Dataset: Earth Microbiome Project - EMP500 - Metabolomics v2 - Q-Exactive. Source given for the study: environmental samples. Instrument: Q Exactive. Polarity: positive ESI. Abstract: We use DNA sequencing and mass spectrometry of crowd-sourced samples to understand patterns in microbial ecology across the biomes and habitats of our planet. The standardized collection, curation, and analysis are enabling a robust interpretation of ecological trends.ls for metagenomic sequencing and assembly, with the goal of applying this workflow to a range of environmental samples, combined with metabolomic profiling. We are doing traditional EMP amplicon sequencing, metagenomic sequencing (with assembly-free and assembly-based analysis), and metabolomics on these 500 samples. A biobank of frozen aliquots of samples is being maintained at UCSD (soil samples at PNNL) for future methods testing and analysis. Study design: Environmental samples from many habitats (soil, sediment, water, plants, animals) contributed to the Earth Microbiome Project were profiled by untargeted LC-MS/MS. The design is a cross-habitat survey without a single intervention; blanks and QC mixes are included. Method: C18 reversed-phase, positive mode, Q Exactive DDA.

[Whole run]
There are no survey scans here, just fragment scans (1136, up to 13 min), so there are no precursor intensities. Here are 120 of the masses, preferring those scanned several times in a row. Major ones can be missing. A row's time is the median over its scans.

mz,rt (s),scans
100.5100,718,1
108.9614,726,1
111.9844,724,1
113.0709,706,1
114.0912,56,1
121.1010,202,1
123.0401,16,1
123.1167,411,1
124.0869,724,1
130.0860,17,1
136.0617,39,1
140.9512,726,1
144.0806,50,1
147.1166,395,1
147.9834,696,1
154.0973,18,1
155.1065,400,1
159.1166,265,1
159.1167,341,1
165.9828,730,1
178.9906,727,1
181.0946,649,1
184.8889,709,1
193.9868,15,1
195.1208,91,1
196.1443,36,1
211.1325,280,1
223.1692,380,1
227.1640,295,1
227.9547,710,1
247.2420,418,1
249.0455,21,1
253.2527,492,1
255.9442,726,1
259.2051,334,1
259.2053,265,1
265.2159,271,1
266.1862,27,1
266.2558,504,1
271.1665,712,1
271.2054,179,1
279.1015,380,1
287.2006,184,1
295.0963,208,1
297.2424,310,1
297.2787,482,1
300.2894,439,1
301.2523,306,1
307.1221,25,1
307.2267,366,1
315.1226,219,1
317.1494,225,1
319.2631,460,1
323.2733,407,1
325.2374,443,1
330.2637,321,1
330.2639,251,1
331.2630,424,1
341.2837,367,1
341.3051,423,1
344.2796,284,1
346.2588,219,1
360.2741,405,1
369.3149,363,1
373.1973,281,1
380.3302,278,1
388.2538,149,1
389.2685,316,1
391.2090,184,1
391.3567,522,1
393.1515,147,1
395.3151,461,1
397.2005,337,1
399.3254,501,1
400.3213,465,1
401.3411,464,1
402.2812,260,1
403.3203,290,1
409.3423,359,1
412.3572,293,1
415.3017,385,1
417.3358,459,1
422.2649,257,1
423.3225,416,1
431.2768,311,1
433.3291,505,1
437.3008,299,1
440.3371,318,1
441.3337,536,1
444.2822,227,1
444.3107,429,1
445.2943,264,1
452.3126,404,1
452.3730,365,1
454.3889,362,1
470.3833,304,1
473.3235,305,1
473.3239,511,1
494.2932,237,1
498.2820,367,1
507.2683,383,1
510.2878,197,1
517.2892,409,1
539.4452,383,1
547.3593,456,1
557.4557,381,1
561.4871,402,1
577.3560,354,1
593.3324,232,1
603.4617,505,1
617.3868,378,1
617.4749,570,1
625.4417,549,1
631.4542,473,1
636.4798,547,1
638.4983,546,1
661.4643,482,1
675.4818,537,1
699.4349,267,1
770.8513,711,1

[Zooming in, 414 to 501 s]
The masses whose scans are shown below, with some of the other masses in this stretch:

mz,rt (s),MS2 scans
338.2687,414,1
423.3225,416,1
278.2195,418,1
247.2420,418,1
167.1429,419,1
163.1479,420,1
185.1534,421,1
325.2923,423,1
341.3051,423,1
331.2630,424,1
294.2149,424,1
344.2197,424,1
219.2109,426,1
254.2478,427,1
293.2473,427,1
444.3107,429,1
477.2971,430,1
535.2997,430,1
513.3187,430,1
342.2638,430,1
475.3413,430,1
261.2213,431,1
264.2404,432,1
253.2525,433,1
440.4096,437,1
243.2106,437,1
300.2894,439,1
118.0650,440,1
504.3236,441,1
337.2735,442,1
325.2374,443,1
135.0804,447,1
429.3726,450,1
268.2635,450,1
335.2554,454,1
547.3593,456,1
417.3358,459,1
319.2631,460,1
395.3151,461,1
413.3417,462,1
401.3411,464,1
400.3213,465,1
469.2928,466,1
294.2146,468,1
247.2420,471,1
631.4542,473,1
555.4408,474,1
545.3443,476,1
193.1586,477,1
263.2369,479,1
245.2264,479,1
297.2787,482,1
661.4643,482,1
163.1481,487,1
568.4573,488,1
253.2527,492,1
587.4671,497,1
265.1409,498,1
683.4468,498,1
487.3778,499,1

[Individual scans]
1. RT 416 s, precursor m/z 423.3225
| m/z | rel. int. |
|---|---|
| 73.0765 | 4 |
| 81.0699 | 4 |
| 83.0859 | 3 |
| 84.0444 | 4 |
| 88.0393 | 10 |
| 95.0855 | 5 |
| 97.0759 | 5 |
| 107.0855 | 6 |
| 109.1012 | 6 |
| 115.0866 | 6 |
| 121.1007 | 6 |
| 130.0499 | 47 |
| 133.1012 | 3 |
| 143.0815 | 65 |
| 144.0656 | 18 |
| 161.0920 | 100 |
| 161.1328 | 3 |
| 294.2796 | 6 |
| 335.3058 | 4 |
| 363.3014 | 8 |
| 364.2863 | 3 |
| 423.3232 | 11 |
Ion C24H43N2O4+, likely [M+H]+ of C24H42N2O4; structure open. Confidence 0.74. Likely class: Carboxylic acids and derivatives.
Fragment ions: 81.0699 C6H9+ | 88.0393 C3H6NO2+ | 95.0855 C7H11+ | 97.0759 C5H9N2+ | 107.0855 C8H11+ | 109.1012 C8H13+ | 115.0866 C5H11N2O+ | 130.0499 C5H8NO3+ | 143.0815 C6H11N2O2+ | 144.0656 C6H10NO3+ | 161.0920 C6H13N2O3+ | 294.2796 C19H36NO+ (C5H7NO3 lost) | 363.3014 C22H39N2O2+ (C2H4O2 lost) | 423.3232 precursor

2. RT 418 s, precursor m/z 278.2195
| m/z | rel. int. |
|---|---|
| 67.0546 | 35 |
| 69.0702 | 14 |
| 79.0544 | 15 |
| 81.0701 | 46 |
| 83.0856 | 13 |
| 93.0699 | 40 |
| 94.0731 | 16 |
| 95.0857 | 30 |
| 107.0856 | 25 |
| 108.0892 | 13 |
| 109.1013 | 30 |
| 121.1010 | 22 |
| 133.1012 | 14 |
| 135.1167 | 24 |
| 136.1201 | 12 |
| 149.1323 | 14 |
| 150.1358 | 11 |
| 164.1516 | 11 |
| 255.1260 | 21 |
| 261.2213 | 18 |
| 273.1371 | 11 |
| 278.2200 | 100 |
Composition C18H29O2+; not identified further. The selected precursor is its M+1 isotope peak. Confidence 0.98.

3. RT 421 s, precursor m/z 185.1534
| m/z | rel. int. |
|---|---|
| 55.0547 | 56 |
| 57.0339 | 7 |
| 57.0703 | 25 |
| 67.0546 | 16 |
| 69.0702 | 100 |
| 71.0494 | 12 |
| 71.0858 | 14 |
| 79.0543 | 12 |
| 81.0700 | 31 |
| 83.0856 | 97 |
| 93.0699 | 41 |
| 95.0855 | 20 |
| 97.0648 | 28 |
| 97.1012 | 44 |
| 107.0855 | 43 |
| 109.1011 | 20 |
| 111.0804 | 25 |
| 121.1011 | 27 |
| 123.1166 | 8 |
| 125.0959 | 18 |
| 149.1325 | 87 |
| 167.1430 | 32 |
[M+H]+ of C11H20O2; probably delta-Undecalactone, CCCCCCC1CCCC(=O)O1 or a near isomer. Confidence 0.80.
Ranked candidates: delta-Undecalactone, CCCCCCC1CCCC(=O)O1 as [M+H]+: 25% | 11-hydroxyundecanoic acid, O=C(O)CCCCCCCCCCO as [M+H-H2O]+: 6% | CCCCCCC1(C)CCC(=O)O1 as [M+H]+: 4% | other: 65%
Fragment ions: 55.0547 C4H7+ (C7H14O2 lost) | 57.0339 C3H5O+ (C8H16O lost) | 57.0703 C4H9+ (C7H12O2 lost) | 67.0546 C5H7+ (C6H14O2 lost) | 69.0702 C5H9+ (C6H12O2 lost) | 71.0494 C4H7O+ (C7H14O lost) | 71.0858 C5H11+ (C6H10O2 lost) | 79.0543 C6H7+ | 81.0700 C6H9+ (C5H12O2 lost) | 83.0856 C6H11+ (C5H10O2 lost) | 93.0699 C7H9+ | 95.0855 C7H11+ (C4H10O2 lost) | 97.0648 C6H9O+ (C5H12O lost) | 97.1012 C7H13+ (C4H8O2 lost) | 107.0855 C8H11+ | 109.1011 C8H13+ (C3H8O2 lost) | 111.0804 C7H11O+ (C4H10O lost) | 123.1166 C9H15+ (C2H6O2 lost) | 125.0959 C8H13O+ (C3H8O lost) | 149.1325 C11H17+ (2 H2O lost) | 167.1430 C11H19O+ (H2O lost)

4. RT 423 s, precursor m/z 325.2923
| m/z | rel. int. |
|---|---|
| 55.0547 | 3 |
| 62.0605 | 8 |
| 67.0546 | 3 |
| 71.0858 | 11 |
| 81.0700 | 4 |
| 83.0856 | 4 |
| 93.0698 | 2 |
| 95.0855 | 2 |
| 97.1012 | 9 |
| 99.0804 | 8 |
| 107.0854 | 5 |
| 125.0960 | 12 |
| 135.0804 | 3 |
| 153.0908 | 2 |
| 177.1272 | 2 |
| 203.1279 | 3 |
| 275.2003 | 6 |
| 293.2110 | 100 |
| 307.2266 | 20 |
Low-mass fragments fit 125.0960 C8H13O+, 107.0854 C8H11+, 99.0804 C6H11O+, 97.1012 C7H13+, 71.0858 C5H11+, 62.0605 C2H8NO+. No confident formula. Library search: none.

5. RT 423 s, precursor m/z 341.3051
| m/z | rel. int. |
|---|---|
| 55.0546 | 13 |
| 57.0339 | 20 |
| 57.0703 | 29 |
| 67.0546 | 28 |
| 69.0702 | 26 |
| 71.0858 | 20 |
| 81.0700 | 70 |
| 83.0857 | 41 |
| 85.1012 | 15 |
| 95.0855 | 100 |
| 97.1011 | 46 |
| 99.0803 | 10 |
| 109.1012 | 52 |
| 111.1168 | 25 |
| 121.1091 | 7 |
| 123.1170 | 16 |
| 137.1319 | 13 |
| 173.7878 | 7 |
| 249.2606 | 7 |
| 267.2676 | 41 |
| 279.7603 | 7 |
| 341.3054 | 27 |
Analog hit: MG 14:0 | [M+H-H2O]+ | delta +56.0626 | +C4H8. (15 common, 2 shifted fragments) Ion formula C21H41O3+. Likely change: C4H8 more (longer chain). The scaffold is a hypothesis.
Fragment ions: 55.0546 C4H7+ | 57.0339 C3H5O+ | 57.0703 C4H9+ | 67.0546 C5H7+ | 69.0702 C5H9+ | 71.0858 C5H11+ | 81.0700 C6H9+ | 83.0857 C6H11+ | 85.1012 C6H13+ | 95.0855 C7H11+ | 97.1011 C7H13+ | 109.1012 C8H13+ | 111.1168 C8H15+ | 123.1170 C9H15+ | 137.1319 C10H17+ | 267.2676 C18H35O+ (C3H6O2 lost) | 341.3054 precursor

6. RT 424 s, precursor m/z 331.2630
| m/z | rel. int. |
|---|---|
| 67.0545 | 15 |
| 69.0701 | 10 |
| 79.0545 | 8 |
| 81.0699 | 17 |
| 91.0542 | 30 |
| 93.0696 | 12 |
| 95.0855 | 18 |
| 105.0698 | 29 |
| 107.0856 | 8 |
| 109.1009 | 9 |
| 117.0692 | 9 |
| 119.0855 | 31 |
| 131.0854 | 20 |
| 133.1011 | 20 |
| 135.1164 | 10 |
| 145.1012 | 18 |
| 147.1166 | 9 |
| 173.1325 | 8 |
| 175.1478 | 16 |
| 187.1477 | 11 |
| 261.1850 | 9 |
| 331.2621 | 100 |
Ion C22H35O2+, likely [M+H]+ of C22H34O2; structure open. Confidence 0.78.
Fragment ions: 67.0545 C5H7+ | 69.0701 C5H9+ | 79.0545 C6H7+ | 81.0699 C6H9+ | 91.0542 C7H7+ | 93.0696 C7H9+ | 95.0855 C7H11+ | 105.0698 C8H9+ | 107.0856 C8H11+ | 109.1009 C8H13+ | 117.0692 C9H9+ | 119.0855 C9H11+ | 131.0854 C10H11+ | 133.1011 C10H13+ (C12H22O2 lost) | 135.1164 C10H15+ (C12H20O2 lost) | 145.1012 C11H13+ (C11H22O2 lost) | 147.1166 C11H15+ (C11H20O2 lost) | 173.1325 C13H17+ (C9H18O2 lost) | 175.1478 C13H19+ (C9H16O2 lost) | 187.1477 C14H19+ (C8H16O2 lost) | 261.1850 C17H25O2+ (C5H10 lost) | 331.2621 precursor

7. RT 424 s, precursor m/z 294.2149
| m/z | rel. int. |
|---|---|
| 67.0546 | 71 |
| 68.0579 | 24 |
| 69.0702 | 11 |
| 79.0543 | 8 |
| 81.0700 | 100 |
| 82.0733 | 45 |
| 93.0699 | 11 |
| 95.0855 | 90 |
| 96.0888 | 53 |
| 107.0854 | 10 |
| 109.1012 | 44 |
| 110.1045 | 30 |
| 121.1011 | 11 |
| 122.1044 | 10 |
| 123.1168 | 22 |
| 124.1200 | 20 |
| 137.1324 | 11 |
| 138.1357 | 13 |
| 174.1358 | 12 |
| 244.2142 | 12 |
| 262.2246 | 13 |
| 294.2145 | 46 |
Low-mass fragments fit 137.1324 C10H17+, 123.1168 C9H15+, 109.1012 C8H13+, 95.0855 C7H11+, 93.0699 C7H9+, 81.0700 C6H9+, 79.0543 C6H7+, 69.0702 C5H9+, 67.0546 C5H7+. No confident formula. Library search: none.

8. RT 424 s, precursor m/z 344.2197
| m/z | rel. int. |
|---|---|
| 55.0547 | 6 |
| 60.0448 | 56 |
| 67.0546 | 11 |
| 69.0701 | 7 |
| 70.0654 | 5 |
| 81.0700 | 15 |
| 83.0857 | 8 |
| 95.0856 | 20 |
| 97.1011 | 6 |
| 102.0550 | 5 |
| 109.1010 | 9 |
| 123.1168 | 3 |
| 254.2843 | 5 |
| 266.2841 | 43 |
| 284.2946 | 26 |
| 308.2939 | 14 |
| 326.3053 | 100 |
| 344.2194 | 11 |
Composition C19H31NNaO3+; not identified further. This ion alone may not settle the call. Much of the strong signal is not assigned to this ion.

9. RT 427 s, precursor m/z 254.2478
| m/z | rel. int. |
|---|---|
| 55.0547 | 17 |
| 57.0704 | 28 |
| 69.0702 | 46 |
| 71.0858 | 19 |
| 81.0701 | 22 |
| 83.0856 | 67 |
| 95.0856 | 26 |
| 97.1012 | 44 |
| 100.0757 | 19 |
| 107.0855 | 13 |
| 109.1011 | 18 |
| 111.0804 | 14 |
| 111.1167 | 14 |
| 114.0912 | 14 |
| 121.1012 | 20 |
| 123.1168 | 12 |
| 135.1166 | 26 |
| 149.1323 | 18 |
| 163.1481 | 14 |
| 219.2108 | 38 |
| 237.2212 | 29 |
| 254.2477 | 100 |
Ion C16H32NO+, likely [M+H]+ of C16H31NO; structure open. Confidence 0.75. Likely class: Fatty Acyls.
Fragment ions: 55.0547 C4H7+ (C12H25NO lost) | 57.0704 C4H9+ (C12H23NO lost) | 69.0702 C5H9+ (C11H23NO lost) | 71.0858 C5H11+ (C11H21NO lost) | 81.0701 C6H9+ (C10H23NO lost) | 83.0856 C6H11+ (C10H21NO lost) | 95.0856 C7H11+ (C9H21NO lost) | 97.1012 C7H13+ (C9H19NO lost) | 100.0757 C5H10NO+ (C11H22 lost) | 107.0855 C8H11+ | 109.1011 C8H13+ (C8H19NO lost) | 111.0804 C7H11O+ (C9H21N lost) | 111.1167 C8H15+ (C8H17NO lost) | 114.0912 C6H12NO+ (C10H20 lost) | 123.1168 C9H15+ (C7H17NO lost) | 135.1166 C10H15+ | 219.2108 C16H27+ (H2O + NH3 lost) | 237.2212 C16H29O+ (NH3 lost) | 254.2477 precursor

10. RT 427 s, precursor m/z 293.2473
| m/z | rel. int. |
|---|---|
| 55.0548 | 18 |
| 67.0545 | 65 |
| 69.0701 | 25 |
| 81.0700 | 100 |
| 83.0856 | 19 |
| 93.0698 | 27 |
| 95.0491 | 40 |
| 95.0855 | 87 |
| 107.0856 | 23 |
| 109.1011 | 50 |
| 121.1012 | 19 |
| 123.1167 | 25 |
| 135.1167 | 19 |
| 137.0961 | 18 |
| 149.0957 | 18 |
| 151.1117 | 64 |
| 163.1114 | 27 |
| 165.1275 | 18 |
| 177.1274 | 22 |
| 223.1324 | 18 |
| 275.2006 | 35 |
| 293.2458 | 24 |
A weak lead: FA 18:3 methyl ester, C19H32O2, [M+H]+. Confidence 0.57.
Fragment ions: 55.0548 C4H7+ | 67.0545 C5H7+ | 69.0701 C5H9+ | 81.0700 C6H9+ | 83.0856 C6H11+ | 93.0698 C7H9+ | 95.0491 C6H7O+ (C13H26O lost) | 95.0855 C7H11+ (C12H22O2 lost) | 107.0856 C8H11+ (C11H22O2 lost) | 109.1011 C8H13+ (C11H20O2 lost) | 123.1167 C9H15+ (C10H18O2 lost) | 135.1167 C10H15+ (C9H18O2 lost) | 137.0961 C9H13O+ (C10H20O lost) | 149.0957 C10H13O+ (C9H20O lost) | 151.1117 C10H15O+ (C9H18O lost) | 163.1114 C11H15O+ (C8H18O lost) | 165.1275 C11H17O+ (C8H16O lost) | 177.1274 C12H17O+ (C7H16O lost) | 293.2458 precursor

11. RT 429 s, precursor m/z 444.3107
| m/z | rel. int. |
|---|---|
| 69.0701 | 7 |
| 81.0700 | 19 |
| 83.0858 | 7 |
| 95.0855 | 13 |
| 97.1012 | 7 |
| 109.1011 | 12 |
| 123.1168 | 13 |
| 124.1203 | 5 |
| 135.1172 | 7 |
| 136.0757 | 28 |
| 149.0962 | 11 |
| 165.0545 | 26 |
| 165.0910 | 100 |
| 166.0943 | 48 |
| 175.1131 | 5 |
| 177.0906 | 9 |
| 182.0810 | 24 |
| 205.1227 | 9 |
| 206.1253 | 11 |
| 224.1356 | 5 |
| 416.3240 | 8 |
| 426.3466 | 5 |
A weak lead: FA 18:2 amide of tyrosine, C27H41NO4, [M+H]+. Confidence 0.67.
Fragment ions: 69.0701 C5H9+ | 81.0700 C6H9+ | 83.0858 C6H11+ | 95.0855 C7H11+ | 97.1012 C7H13+ | 109.1011 C8H13+ | 123.1168 C9H15+ | 135.1172 C10H15+ | 136.0757 C8H10NO+ | 149.0962 C10H13O+ | 165.0545 C9H9O3+ | 165.0910 C10H13O2+ | 177.0906 C11H13O2+ | 182.0810 C9H12NO3+ | 205.1227 C13H17O2+

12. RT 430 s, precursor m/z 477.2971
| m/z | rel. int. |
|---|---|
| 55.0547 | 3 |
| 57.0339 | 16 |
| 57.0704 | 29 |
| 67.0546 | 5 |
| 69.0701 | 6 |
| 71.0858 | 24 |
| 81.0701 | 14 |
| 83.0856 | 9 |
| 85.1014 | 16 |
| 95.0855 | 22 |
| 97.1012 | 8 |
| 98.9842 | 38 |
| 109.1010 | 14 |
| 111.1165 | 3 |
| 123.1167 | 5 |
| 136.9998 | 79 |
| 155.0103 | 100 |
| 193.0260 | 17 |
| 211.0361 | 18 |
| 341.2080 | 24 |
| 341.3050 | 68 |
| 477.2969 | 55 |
Ion formula probably C29H42NaO4+. This ion alone may not settle the call. Confidence 0.59.
Fragment ions: 57.0339 C3H5O+ | 57.0704 C4H9+ | 67.0546 C5H7+ | 69.0701 C5H9+ | 71.0858 C5H11+ | 81.0701 C6H9+ | 83.0856 C6H11+ | 85.1014 C6H13+ | 95.0855 C7H11+ | 97.1012 C7H13+ | 109.1010 C8H13+ | 123.1167 C9H15+ | 193.0260 C11H6NaO2+ | 211.0361 C11H8NaO3+ | 341.2080 C20H30NaO3+ (C9H12O lost) | 477.2969 precursor

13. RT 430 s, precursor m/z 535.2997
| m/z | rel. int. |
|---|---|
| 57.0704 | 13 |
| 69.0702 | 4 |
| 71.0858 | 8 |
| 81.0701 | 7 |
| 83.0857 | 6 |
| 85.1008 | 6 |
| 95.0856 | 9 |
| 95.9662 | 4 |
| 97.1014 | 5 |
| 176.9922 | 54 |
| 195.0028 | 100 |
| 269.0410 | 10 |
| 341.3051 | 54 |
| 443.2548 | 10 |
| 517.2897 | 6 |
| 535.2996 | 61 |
[M+Na]+ of LPG 18:0, C24H49O9P. Confidence 0.91.
Fragment ions: 57.0704 C4H9+ | 69.0702 C5H9+ | 71.0858 C5H11+ | 81.0701 C6H9+ | 83.0857 C6H11+ | 85.1008 C6H13+ | 95.0856 C7H11+ | 97.1014 C7H13+ | 176.9922 C3H7NaO5P+ | 195.0028 C3H9NaO6P+ | 341.3051 C21H41O3+ (C3H8NaO6P lost) | 443.2548 C23H40O6P+ | 517.2897 C24H47NaO8P+ (H2O lost) | 535.2996 precursor

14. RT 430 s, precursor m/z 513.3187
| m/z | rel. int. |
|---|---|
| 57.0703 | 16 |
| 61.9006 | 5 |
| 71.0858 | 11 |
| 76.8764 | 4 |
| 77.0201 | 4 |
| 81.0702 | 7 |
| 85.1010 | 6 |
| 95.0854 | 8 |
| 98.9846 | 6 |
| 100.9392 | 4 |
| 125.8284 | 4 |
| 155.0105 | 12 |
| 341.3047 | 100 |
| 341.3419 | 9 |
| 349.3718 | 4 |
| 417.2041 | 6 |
Elutes with scan 13, and the two masses fit one molecule, C24H49O9P, as [M+Na]+ there and [M+H]+ here. A weak lead: LPG 18:0, C24H49O9P, [M+H]+. Confidence 0.69.
Fragment ions: 57.0703 C4H9+ | 71.0858 C5H11+ | 81.0702 C6H9+ | 85.1010 C6H13+ | 95.0854 C7H11+ | 98.9846 H4O4P+ | 155.0105 C3H8O5P+ | 341.3047 C21H41O3+ (C3H9O6P lost) | 341.3419 C22H45O2+ (C2H5O7P lost)

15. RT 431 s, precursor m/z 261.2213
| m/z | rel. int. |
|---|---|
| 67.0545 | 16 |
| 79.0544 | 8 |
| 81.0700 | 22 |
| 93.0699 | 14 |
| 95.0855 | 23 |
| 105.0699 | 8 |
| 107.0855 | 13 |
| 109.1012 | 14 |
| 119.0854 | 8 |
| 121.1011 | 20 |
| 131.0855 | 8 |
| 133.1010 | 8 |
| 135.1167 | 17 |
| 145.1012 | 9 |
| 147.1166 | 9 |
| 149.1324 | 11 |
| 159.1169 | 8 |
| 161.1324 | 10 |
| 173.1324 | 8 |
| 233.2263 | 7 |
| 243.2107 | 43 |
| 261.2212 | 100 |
A weak lead: FA 18:3, C18H30O2, [M+H-H2O]+. Confidence 0.53.
Fragment ions: 67.0545 C5H7+ (C13H22O lost) | 79.0544 C6H7+ (C12H22O lost) | 81.0700 C6H9+ (C12H20O lost) | 93.0699 C7H9+ (C11H20O lost) | 95.0855 C7H11+ (C11H18O lost) | 105.0699 C8H9+ (C10H20O lost) | 107.0855 C8H11+ (C10H18O lost) | 109.1012 C8H13+ (C10H16O lost) | 119.0854 C9H11+ (C9H18O lost) | 131.0855 C10H11+ (C8H18O lost) | 133.1010 C10H13+ (C8H16O lost) | 135.1167 C10H15+ (C8H14O lost) | 145.1012 C11H13+ (C7H16O lost) | 147.1166 C11H15+ (C7H14O lost) | 149.1324 C11H17+ (C7H12O lost) | 159.1169 C12H15+ (C6H14O lost) | 161.1324 C12H17+ (C6H12O lost) | 173.1324 C13H17+ (C5H12O lost) | 233.2263 C17H29+ (CO lost) | 243.2107 C18H27+ (H2O lost) | 261.2212 precursor

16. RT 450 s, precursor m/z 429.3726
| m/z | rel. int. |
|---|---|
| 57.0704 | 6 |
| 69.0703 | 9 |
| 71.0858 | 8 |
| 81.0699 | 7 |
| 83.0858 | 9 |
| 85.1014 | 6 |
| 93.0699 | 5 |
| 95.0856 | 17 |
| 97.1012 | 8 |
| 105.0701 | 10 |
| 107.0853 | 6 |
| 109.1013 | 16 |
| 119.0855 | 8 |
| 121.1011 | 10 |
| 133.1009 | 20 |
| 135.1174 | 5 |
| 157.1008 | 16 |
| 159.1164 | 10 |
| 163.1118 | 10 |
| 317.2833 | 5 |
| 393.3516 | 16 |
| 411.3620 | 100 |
Ion C29H49O2+, likely [M+H]+ of C29H48O2; structure open. Confidence 0.74. Likely class: Steroids and steroid derivatives.
Ranked candidates for C29H48O2 [M+H]+: 6alpha-hydroxystigmast-4-en-3-one, CCC(CCC(C)C1CCC2C3CC(O)C4=CC(=O)CCC4(C)C3CCC12C)C(C)C: 9% | CCC(CCC(C)C1CCC2C3C(=O)C=C4CC(O)CCC4(C)C3CCC12C)C(C)C: 8% | other: 83%
Fragment ions: 57.0704 C4H9+ | 69.0703 C5H9+ | 71.0858 C5H11+ | 81.0699 C6H9+ | 83.0858 C6H11+ | 85.1014 C6H13+ | 93.0699 C7H9+ | 95.0856 C7H11+ | 97.1012 C7H13+ | 105.0701 C8H9+ | 107.0853 C8H11+ | 109.1013 C8H13+ | 119.0855 C9H11+ | 133.1009 C10H13+ | 135.1174 C10H15+ | 157.1008 C12H13+ | 159.1164 C12H15+ | 163.1118 C11H15O+ | 317.2833 C22H37O+ (C7H12O lost) | 393.3516 C29H45+ (2 H2O lost) | 411.3620 C29H47O+ (H2O lost)

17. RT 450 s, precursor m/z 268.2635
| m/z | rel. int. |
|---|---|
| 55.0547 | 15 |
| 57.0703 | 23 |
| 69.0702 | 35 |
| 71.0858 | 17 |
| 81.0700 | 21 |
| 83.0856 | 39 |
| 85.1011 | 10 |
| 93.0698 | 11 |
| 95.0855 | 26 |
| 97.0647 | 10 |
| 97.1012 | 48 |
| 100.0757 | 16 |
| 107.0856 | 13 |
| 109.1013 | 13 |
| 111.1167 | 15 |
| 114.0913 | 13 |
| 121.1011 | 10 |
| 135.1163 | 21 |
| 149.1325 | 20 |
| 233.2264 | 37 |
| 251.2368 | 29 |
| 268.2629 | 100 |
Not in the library, but it fragments like FA 18:1 amide offset by -14.0157 = -CH2. (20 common, 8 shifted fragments) Formula C17H33NO, [M+H]+. Likely change: one CH2 fewer (demethylated form or lower homolog). The scaffold is a hypothesis.
Fragment ions: 55.0547 C4H7+ | 57.0703 C4H9+ | 69.0702 C5H9+ (C12H25NO lost) | 71.0858 C5H11+ (C12H23NO lost) | 81.0700 C6H9+ (C11H25NO lost) | 83.0856 C6H11+ (C11H23NO lost) | 85.1011 C6H13+ (C11H21NO lost) | 93.0698 C7H9+ | 95.0855 C7H11+ (C10H23NO lost) | 97.0647 C6H9O+ (C11H25N lost) | 97.1012 C7H13+ (C10H21NO lost) | 100.0757 C5H10NO+ (C12H24 lost) | 107.0856 C8H11+ | 109.1013 C8H13+ (C9H21NO lost) | 111.1167 C8H15+ (C9H19NO lost) | 114.0913 C6H12NO+ (C11H22 lost) | 135.1163 C10H15+ | 233.2264 C17H29+ (H2O + NH3 lost) | 251.2368 C17H31O+ (NH3 lost) | 268.2629 precursor

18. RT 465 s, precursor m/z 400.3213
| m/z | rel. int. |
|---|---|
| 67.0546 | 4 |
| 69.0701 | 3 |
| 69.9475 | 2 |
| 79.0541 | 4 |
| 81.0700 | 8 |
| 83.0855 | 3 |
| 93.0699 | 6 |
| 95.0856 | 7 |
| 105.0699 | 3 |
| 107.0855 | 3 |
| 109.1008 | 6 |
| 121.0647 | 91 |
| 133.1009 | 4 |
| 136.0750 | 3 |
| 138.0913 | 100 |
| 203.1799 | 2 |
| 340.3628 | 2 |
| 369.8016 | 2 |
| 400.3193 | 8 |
Ion C26H42NO2+, likely [M+H]+ of C26H41NO2; structure open. Confidence 0.78.
Fragment ions: 67.0546 C5H7+ | 81.0700 C6H9+ | 93.0699 C7H9+ | 95.0856 C7H11+ | 109.1008 C8H13+ | 121.0647 C8H9O+ | 138.0913 C8H12NO+ | 400.3193 precursor

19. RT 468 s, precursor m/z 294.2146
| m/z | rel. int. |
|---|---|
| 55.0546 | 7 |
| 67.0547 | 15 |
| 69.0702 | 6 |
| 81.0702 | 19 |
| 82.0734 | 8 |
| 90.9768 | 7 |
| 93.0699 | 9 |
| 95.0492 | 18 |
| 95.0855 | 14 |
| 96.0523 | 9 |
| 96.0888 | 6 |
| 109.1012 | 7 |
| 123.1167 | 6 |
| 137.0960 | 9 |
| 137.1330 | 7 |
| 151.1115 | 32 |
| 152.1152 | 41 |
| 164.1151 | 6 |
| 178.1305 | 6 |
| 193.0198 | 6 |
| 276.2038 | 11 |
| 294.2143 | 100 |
Composition C18H29O3+; not identified further. The selected precursor is its M+1 isotope peak. Confidence 0.92.

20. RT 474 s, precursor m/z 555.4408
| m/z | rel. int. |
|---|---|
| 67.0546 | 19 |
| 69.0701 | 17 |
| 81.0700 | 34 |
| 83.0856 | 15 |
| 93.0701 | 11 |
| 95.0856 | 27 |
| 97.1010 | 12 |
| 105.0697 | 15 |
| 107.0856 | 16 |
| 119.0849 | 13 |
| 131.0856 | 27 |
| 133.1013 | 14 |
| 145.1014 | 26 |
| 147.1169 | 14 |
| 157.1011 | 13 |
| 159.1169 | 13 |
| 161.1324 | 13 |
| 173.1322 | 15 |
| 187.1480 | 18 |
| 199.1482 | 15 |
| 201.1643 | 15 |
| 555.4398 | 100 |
Composition C36H59O4+; not identified further. Confidence 0.97.
Fragment ions: 67.0546 C5H7+ | 69.0701 C5H9+ | 81.0700 C6H9+ | 83.0856 C6H11+ | 93.0701 C7H9+ | 95.0856 C7H11+ | 97.1010 C7H13+ | 105.0697 C8H9+ | 107.0856 C8H11+ | 119.0849 C9H11+ | 131.0856 C10H11+ | 133.1013 C10H13+ | 145.1014 C11H13+ | 147.1169 C11H15+ | 157.1011 C12H13+ | 159.1169 C12H15+ | 161.1324 C12H17+ | 173.1322 C13H17+ | 187.1480 C14H19+ | 199.1482 C15H19+ | 201.1643 C15H21+ | 555.4398 precursor

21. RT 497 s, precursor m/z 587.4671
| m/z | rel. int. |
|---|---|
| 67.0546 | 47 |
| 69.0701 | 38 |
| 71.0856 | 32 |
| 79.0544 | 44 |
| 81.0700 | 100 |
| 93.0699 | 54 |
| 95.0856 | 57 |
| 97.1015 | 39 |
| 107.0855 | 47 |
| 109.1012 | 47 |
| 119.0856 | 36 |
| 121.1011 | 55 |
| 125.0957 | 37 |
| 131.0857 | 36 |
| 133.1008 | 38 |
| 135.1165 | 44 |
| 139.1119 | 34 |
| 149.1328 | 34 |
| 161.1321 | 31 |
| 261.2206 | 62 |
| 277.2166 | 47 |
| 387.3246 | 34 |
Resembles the [M+H]+ spectrum of DG 36:6 (m/z 613.4827); the precursor differs by -C2H2. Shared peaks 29, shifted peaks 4. That gives C37H62O5 ([M+H]+). The formula is firmer than the structure.
Fragment ions: 67.0546 C5H7+ | 69.0701 C5H9+ | 71.0856 C5H11+ | 79.0544 C6H7+ | 81.0700 C6H9+ | 93.0699 C7H9+ | 95.0856 C7H11+ | 97.1015 C7H13+ | 107.0855 C8H11+ | 109.1012 C8H13+ | 119.0856 C9H11+ | 131.0857 C10H11+ | 133.1008 C10H13+ | 135.1165 C10H15+ | 149.1328 C11H17+ | 161.1321 C12H17+ | 261.2206 C18H29O+

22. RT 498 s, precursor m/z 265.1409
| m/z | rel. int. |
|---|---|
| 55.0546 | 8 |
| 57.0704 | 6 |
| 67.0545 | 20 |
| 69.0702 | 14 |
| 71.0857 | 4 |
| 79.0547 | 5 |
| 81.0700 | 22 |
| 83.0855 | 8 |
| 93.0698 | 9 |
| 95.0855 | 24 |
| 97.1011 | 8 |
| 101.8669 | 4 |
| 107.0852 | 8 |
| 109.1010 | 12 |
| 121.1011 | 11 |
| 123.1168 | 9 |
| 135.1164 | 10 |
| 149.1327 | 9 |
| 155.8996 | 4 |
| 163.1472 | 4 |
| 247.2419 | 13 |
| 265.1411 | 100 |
Ion formula probably C13H22NaO4+. Confidence 0.54.
Fragment ions: 55.0546 C4H7+ | 57.0704 C4H9+ | 67.0545 C5H7+ (C8H15NaO4 lost) | 69.0702 C5H9+ (C8H13NaO4 lost) | 71.0857 C5H11+ (C8H11NaO4 lost) | 79.0547 C6H7+ (C7H15NaO4 lost) | 81.0700 C6H9+ (C7H13NaO4 lost) | 83.0855 C6H11+ (C7H11NaO4 lost) | 93.0698 C7H9+ (C6H13NaO4 lost) | 95.0855 C7H11+ (C6H11NaO4 lost) | 97.1011 C7H13+ (C6H9NaO4 lost) | 107.0852 C8H11+ (C5H11NaO4 lost) | 109.1010 C8H13+ (C5H9NaO4 lost) | 123.1168 C9H15+ (C4H7NaO4 lost) | 135.1164 C10H15+ (C3H7NaO4 lost) | 149.1327 C11H17+ (C2H5NaO4 lost) | 163.1472 C12H19+ (CH3NaO4 lost) | 265.1411 precursor

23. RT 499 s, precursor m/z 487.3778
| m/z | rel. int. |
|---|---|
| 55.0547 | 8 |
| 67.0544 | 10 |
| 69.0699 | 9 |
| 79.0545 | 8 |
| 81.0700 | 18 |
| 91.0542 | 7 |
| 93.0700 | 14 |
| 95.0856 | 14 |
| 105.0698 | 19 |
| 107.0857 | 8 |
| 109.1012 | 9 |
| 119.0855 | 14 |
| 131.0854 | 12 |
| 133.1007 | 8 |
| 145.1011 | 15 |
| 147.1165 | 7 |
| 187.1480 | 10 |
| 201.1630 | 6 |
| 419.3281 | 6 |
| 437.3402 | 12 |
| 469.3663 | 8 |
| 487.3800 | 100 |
Composition C31H51O4+; not identified further. Confidence 0.99.
Fragment ions: 55.0547 C4H7+ | 67.0544 C5H7+ | 69.0699 C5H9+ | 79.0545 C6H7+ | 81.0700 C6H9+ | 91.0542 C7H7+ | 93.0700 C7H9+ | 95.0856 C7H11+ | 105.0698 C8H9+ | 107.0857 C8H11+ | 109.1012 C8H13+ | 119.0855 C9H11+ | 131.0854 C10H11+ | 133.1007 C10H13+ | 145.1011 C11H13+ | 147.1165 C11H15+ | 187.1480 C14H19+ | 201.1630 C15H21+ | 437.3402 C30H45O2+ | 469.3663 C31H49O3+ (H2O lost) | 487.3800 precursor

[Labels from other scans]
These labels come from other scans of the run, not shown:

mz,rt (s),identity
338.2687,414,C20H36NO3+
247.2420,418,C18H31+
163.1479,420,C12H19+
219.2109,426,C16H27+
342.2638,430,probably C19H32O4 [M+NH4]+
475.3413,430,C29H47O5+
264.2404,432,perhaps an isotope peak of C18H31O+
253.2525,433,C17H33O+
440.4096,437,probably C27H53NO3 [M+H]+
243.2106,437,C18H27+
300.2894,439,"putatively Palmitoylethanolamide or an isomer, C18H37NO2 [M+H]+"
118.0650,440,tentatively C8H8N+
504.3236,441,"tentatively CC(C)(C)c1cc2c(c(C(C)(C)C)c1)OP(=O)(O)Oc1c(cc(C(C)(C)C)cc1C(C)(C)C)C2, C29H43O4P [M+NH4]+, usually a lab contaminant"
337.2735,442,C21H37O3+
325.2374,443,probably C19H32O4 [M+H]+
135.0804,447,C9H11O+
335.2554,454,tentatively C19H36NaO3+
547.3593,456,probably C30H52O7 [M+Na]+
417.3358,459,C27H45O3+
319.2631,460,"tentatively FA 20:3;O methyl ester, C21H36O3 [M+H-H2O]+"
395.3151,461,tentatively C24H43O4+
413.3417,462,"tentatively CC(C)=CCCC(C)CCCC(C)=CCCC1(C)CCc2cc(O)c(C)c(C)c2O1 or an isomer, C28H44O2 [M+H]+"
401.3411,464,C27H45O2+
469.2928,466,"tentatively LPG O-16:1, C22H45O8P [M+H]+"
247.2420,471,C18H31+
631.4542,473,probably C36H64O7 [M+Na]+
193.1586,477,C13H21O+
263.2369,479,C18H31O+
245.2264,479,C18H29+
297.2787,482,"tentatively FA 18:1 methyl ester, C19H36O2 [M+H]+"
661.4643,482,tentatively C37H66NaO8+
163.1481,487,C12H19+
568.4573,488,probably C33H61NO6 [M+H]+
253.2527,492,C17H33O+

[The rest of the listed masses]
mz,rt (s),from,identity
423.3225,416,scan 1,probably C24H42N2O4 [M+H]+
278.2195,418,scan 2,perhaps an isotope peak of C18H29O2+
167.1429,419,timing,probably [M+H-H2O]+ of the molecule that gives 185.1534 (likely delta-Undecalactone or an isomer)
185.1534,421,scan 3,"likely delta-Undecalactone or an isomer, C11H20O2 [M+H]+"
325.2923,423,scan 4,unknown
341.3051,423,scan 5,C21H41O3+
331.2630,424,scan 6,probably C22H34O2 [M+H]+
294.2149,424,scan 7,unknown
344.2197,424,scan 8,probably C19H31NNaO3+ (the spectrum may be mixed)
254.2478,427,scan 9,probably C16H31NO [M+H]+
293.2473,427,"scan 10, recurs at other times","tentatively FA 18:3 methyl ester, C19H32O2 [M+H]+ (perhaps background, or a peak's tail)"
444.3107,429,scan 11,"tentatively FA 18:2 amide of tyrosine, C27H41NO4 [M+H]+"
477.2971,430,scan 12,tentatively C29H42NaO4+
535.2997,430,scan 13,"LPG 18:0, C24H49O9P [M+Na]+"
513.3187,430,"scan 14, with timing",probably [M+H]+ of the molecule that gives 535.2997 (LPG 18:0)
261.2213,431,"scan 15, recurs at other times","tentatively FA 18:3, C18H30O2 [M+H-H2O]+ (perhaps background, or a peak's tail)"
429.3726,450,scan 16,probably C29H48O2 [M+H]+
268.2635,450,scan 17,probably C17H33NO [M+H]+
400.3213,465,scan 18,probably C26H41NO2 [M+H]+
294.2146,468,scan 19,perhaps an isotope peak of C18H29O3+
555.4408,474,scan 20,C36H59O4+
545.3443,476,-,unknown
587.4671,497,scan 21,probably C37H62O5 [M+H]+
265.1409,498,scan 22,tentatively C13H22NaO4+
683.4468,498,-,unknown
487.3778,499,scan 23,C31H51O4+

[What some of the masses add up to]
- At 421 s, 2 masses probably come from one molecule, likely delta-Undecalactone or an isomer (C11H20O2): 185.1534 [M+H]+ and 167.1429 [M+H-H2O]+.
- At 430 s, 2 masses probably come from one molecule, LPG 18:0 (C24H49O9P): 535.2997 [M+Na]+ and 513.3187 [M+H]+.